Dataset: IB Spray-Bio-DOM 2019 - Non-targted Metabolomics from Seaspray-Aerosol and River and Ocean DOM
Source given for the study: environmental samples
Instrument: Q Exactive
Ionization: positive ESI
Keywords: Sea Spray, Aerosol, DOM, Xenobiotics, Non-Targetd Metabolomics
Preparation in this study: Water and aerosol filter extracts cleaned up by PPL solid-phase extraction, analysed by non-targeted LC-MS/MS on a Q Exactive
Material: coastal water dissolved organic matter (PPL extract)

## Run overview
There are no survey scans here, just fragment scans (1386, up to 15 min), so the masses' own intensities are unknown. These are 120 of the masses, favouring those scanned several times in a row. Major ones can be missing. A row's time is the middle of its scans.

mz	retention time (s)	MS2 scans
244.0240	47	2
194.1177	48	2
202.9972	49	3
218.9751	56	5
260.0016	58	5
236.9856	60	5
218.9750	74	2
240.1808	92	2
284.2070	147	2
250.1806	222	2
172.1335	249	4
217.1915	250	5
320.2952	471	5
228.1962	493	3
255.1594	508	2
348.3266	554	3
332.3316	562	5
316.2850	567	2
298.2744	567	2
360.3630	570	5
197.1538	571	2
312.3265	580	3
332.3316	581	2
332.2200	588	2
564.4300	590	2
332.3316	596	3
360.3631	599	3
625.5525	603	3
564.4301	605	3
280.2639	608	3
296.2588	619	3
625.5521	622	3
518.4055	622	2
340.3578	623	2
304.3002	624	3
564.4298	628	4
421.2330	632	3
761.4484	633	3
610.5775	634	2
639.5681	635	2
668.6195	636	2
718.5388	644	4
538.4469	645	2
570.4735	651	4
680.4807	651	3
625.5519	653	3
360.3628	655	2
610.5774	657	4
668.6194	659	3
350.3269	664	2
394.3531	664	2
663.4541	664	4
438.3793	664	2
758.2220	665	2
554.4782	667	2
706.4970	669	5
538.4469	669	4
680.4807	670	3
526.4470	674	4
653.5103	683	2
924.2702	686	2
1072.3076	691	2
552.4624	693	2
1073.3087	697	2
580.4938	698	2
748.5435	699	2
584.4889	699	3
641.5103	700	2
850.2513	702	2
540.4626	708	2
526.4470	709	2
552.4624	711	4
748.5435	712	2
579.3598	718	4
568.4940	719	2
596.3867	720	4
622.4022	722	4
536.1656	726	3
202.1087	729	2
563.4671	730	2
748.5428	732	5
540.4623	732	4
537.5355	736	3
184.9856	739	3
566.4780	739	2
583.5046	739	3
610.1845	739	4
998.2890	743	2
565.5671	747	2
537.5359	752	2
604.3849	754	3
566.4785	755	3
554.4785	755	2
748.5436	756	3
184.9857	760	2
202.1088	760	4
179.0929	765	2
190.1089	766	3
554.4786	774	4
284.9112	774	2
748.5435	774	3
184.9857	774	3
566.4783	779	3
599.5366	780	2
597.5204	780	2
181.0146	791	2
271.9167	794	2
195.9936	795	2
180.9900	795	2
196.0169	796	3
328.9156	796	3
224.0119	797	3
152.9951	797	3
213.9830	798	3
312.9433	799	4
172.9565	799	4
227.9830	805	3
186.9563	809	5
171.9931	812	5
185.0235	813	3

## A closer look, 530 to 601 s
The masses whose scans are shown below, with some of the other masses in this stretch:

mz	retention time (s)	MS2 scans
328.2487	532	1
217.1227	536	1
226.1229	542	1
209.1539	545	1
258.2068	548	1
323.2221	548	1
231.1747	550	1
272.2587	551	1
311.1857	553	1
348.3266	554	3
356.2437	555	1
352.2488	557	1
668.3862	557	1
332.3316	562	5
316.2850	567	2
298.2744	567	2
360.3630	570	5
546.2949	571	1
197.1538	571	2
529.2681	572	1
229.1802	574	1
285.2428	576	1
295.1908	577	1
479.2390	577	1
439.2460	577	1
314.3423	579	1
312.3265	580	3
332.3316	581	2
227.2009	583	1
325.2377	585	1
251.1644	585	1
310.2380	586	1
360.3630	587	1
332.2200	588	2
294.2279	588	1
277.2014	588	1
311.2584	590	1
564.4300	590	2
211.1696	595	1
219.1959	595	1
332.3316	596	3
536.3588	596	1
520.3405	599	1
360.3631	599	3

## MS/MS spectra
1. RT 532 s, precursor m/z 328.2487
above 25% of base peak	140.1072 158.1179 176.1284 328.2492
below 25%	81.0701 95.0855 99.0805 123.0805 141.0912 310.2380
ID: Neutral losses: H2O (water) to 310.2380. Level 3: C18H33NO4 | [M+H]+ | CC(C)CC1NC(=O)CCCCCCCC(C)OC(=O)CC1O or isomer

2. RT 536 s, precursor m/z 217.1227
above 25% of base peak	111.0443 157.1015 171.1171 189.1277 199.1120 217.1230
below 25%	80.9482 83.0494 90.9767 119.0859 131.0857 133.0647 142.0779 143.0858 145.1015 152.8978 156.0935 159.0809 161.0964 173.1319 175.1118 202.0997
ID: Fragments: 199.1120 C14H15O+, 189.1277 C13H17O+, 175.1118 C12H15O+, 171.1171 C13H15+, 157.1015 C12H13+, 111.0443 C6H7O2+. Ion formula C14H17O2+; adduct and structure open.

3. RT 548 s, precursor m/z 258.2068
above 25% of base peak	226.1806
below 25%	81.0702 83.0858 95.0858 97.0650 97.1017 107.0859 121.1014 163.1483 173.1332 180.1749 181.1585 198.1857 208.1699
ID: Fragments: 226.1806 C13H24NO2+, 180.1749 C12H22N+. Ion C14H28NO3+, likely [M+H]+ of C14H27NO3; structure open. Class: Fatty Acyls.
Chance of each structure for C14H27NO3 [M+H]+: COC(=O)CCCCCCCCCCCC(N)=O (in silico) 9%; 14-amino-14-oxotetradecanoic acid, NC(=O)CCCCCCCCCCCCC(=O)O (in silico) 3%; other 88%

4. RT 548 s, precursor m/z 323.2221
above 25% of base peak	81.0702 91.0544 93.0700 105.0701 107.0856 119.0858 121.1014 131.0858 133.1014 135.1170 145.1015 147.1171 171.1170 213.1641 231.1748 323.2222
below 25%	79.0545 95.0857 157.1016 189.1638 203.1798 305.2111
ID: Peaks explained: 231.1748 C16H23O+, 213.1641 C16H21+, 147.1171 C11H15+, 133.1014 C10H13+, 121.1014 C9H13+, 119.0858 C9H11+. Ion formula C19H31O4+; adduct and structure open.

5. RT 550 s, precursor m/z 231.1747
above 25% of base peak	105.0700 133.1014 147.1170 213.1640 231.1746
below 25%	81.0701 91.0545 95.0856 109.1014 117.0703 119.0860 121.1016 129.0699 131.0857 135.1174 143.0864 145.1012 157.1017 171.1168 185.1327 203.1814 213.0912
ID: Assigned product ions: 213.1640 C16H21+, 147.1170 C11H15+, 133.1014 C10H13+, 105.0700 C8H9+. Ion formula C16H23O+; adduct and structure open.

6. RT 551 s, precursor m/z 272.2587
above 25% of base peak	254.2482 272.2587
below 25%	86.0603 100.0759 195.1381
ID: Fragments: 254.2482 C16H32NO+, 100.0759 C5H10NO+, 86.0603 C4H8NO+. Ion C16H34NO2+, likely [M+H]+ of C16H33NO2; structure open.
Chance of each structure for C16H33NO2 [M+H]+: CCCCCCCCCCCCN1CCOC(O)C1 (in silico) 11%; other 89%

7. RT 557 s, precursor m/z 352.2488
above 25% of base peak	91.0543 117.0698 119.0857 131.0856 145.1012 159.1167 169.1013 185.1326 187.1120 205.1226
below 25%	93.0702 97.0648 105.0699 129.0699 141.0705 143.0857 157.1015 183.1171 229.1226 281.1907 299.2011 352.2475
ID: Ion C20H34NO4+, likely [M+NH4]+ of C20H30O4; structure open.

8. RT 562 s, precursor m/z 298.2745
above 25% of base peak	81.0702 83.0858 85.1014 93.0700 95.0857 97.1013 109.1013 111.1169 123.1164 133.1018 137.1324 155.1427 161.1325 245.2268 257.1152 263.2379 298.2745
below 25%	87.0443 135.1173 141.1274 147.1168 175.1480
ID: Peaks explained: 97.1013 C7H13+, 95.0857 C7H11+, 83.0858 C6H11+, 81.0702 C6H9+. Ion formula C18H36NO2+; adduct and structure open. Class: Fatty Acyls.

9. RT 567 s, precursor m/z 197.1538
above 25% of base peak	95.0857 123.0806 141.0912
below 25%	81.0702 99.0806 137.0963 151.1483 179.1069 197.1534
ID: Assigned product ions: 141.0912 C8H13O2+, 123.0806 C8H11O+. Ion formula C12H21O2+; adduct and structure open.

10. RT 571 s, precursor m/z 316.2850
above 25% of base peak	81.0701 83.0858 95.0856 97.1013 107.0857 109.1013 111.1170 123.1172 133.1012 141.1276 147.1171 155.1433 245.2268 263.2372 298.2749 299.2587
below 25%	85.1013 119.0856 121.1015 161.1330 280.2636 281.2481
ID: Peaks explained: 245.2268 C18H29+, 109.1013 C8H13+, 97.1013 C7H13+, 95.0856 C7H11+, 83.0858 C6H11+, 81.0701 C6H9+. Ion formula C18H38NO3+; adduct and structure open.

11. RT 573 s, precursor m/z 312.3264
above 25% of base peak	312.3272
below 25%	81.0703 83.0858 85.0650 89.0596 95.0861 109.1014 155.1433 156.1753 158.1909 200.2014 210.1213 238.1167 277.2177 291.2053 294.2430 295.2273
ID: Assigned ions: 200.2014 C12H26NO+, 158.1909 C10H24N+, 156.1753 C10H22N+, 155.1433 C10H19O+, 85.0650 C5H9O+, 81.0703 C6H9+. Ion formula C20H42NO+; adduct and structure open.

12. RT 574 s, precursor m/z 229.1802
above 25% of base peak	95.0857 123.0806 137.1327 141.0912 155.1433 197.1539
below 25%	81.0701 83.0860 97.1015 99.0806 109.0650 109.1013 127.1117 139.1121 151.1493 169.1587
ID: Fragment formulas: 197.1539 C12H21O2+, 155.1433 C10H19O+. Ion C13H25O3+, likely [M+H]+ of C13H24O3; structure open.

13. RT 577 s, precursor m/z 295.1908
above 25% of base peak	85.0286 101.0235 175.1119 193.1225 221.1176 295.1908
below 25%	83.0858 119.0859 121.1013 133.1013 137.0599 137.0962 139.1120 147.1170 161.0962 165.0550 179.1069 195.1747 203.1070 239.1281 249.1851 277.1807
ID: Peaks explained: 221.1176 C13H17O3+, 85.0286 C4H5O2+. Ion C17H27O4+, likely [M+H]+ of C17H26O4; structure open.

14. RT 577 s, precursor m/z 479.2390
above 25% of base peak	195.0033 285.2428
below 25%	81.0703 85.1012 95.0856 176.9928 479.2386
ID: Fragments: 285.2428 C17H33O3+, 195.0033 C3H9NaO6P+, 95.0856 C7H11+, 85.1012 C6H13+. A weak lead: LPG 14:0, C20H41O9P, [M+Na]+.

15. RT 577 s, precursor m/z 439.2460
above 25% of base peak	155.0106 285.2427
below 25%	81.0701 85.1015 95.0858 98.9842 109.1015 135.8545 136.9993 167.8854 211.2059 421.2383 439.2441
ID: Peaks explained: 285.2427 C17H33O3+, 155.0106 C3H8O5P+, 95.0858 C7H11+, 85.1015 C6H13+. Ion formula C20H40O8P+; adduct and structure open. Class: Glycerophospholipids.

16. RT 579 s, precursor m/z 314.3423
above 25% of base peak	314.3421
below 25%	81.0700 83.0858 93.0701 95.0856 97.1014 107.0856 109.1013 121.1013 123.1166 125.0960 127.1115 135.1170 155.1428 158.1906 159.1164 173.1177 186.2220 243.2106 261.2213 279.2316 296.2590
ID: Fragments: 158.1906 C10H24N+, 83.0858 C6H11+. Ion formula C20H44NO+; adduct and structure open.

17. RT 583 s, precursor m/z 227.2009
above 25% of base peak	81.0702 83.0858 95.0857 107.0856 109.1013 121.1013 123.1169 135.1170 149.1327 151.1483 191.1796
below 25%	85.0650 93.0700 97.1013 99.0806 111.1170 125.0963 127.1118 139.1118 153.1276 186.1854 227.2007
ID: Assigned ions: 109.1013 C8H13+, 95.0857 C7H11+. Ion formula C14H27O2+; adduct and structure open.

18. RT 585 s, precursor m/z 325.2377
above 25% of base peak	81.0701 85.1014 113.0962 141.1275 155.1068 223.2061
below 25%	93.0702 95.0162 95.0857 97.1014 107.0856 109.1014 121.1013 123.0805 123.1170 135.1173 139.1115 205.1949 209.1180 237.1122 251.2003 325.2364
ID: Peaks explained: 223.2061 C15H27O+, 155.1068 C9H15O2+, 141.1275 C9H17O+, 113.0962 C7H13O+. Ion formula probably C19H33O4+.

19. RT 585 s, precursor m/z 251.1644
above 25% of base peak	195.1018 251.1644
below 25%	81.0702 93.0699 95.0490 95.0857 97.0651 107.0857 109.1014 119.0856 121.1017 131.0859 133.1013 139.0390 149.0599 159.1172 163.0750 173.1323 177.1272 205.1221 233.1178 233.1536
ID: Fragments: 195.1018 C11H15O3+, 139.0390 C7H7O3+, 81.0702 C6H9+. Ion formula C15H23O3+; adduct and structure open.

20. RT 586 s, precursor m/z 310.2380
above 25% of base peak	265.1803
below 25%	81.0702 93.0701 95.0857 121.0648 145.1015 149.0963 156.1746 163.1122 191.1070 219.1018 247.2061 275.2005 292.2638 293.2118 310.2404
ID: Fragment formulas: 293.2118 C18H29O3+, 275.2005 C18H27O2+, 265.1803 C16H25O3+, 149.0963 C10H13O+, 95.0857 C7H11+, 81.0702 C6H9+. Ion formula C18H32NO3+; adduct and structure open.

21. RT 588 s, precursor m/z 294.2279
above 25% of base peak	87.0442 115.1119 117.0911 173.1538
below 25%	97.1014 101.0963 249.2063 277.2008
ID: Fragment formulas: 115.1119 C7H15O+, 87.0442 C4H7O2+. Ion C14H32NO5+, likely [M+NH4]+ of C14H28O5; structure open.
Chance of each structure for C14H28O5 [M+NH4]+: 2-[2-(2-butoxypropoxy)propoxy]propyl formate, CCCCOC(C)COC(C)COC(C)COC=O 9%; CCCCOCC(C)OCC(C)OCC(C)OC=O (in silico) 7%; CCCCOCCCOCCCOCCCOC=O (in silico) 3%; 2-[2-(2-butan-2-yloxypropoxy)propoxy]propyl formate, CCC(C)OC(C)COC(C)COC(C)COC=O 3%; other 78%

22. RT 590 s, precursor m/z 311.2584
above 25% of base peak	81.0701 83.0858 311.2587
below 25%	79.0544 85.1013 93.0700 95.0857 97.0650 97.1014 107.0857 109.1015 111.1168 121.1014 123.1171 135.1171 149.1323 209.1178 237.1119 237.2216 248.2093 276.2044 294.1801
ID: Fragment formulas: 83.0858 C6H11+, 81.0701 C6H9+. Ion formula C19H35O3+; adduct and structure open.

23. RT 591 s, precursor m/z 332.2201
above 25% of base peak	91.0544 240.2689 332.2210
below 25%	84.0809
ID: Ion formula C18H31NNaO3+; adduct and structure open. Another ion of the same compound would help confirm this.

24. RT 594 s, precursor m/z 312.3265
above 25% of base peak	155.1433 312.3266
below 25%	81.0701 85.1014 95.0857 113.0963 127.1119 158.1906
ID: Assigned ions: 158.1906 C10H24N+, 155.1433 C10H19O+, 113.0963 C7H13O+. Ion formula C20H42NO+; adduct and structure open.

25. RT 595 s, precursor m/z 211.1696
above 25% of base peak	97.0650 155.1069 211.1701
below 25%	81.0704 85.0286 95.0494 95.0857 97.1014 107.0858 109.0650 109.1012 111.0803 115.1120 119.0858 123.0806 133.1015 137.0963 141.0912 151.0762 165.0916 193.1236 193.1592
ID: Fragment formulas: 155.1069 C9H15O2+, 97.0650 C6H9O+. Ion formula C13H23O2+; adduct and structure open.

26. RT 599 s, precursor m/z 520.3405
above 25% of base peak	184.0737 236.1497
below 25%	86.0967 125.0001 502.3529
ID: Peaks explained: 184.0737 C5H15NO4P+, 125.0001 C2H6O4P+, 86.0967 C5H12N+. [M+H]+ of LPC 18:2, C26H50NO7P (rule-based lipid annotation). Double-bond position and branching are not determined.

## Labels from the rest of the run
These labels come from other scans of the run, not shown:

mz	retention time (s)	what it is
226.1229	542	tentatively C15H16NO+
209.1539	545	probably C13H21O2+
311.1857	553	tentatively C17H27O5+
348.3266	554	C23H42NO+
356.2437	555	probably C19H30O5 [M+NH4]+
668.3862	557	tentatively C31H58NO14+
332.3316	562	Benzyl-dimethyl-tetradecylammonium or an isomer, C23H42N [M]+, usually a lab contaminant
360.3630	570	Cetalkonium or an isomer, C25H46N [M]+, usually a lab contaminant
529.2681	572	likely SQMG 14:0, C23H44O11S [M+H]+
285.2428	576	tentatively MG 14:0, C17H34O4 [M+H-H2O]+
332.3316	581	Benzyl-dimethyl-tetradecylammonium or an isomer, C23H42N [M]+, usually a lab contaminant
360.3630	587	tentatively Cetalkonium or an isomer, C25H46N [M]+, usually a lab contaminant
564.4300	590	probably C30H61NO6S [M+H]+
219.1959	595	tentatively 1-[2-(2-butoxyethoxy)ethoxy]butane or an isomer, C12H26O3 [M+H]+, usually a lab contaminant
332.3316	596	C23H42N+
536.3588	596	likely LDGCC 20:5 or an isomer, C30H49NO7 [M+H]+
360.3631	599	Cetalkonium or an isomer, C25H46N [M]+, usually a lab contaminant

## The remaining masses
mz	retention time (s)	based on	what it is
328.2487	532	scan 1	tentatively CC(C)CC1NC(=O)CCCCCCCC(C)OC(=O)CC1O or an isomer, C18H33NO4 [M+H]+
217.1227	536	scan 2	C14H17O2+
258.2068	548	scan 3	probably C14H27NO3 [M+H]+
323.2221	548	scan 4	C19H31O4+
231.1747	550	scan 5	C16H23O+
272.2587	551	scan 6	probably C16H33NO2 [M+H]+
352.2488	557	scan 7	probably C20H30O4 [M+NH4]+
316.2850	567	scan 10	C18H38NO3+
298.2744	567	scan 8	C18H36NO2+
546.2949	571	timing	probably [M+NH4]+ of the molecule that gives 529.2681 (likely SQMG 14:0)
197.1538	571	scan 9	C12H21O2+
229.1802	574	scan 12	probably C13H24O3 [M+H]+
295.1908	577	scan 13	probably C17H26O4 [M+H]+
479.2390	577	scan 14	tentatively LPG 14:0, C20H41O9P [M+Na]+
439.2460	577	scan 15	C20H40O8P+
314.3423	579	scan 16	C20H44NO+
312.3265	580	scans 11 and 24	C20H42NO+
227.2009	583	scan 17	C14H27O2+
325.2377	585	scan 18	tentatively C19H33O4+
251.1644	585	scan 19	C15H23O3+
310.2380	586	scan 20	C18H32NO3+
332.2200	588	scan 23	probably C18H31NNaO3+
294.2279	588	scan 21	probably C14H28O5 [M+NH4]+
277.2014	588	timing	probably [M+H]+ of the molecule that gives 294.2279 (C14H28O5)
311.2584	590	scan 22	C19H35O3+
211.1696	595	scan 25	C13H23O2+
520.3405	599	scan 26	LPC 18:2, C26H50NO7P [M+H]+

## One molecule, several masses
- At 572 s, 2 masses probably come from one molecule, likely SQMG 14:0 (C23H44O11S): 529.2681 [M+H]+ and 546.2949 [M+NH4]+.
- At 588 s, 2 masses probably come from one molecule, C14H28O5: 294.2279 [M+NH4]+ and 277.2014 [M+H]+.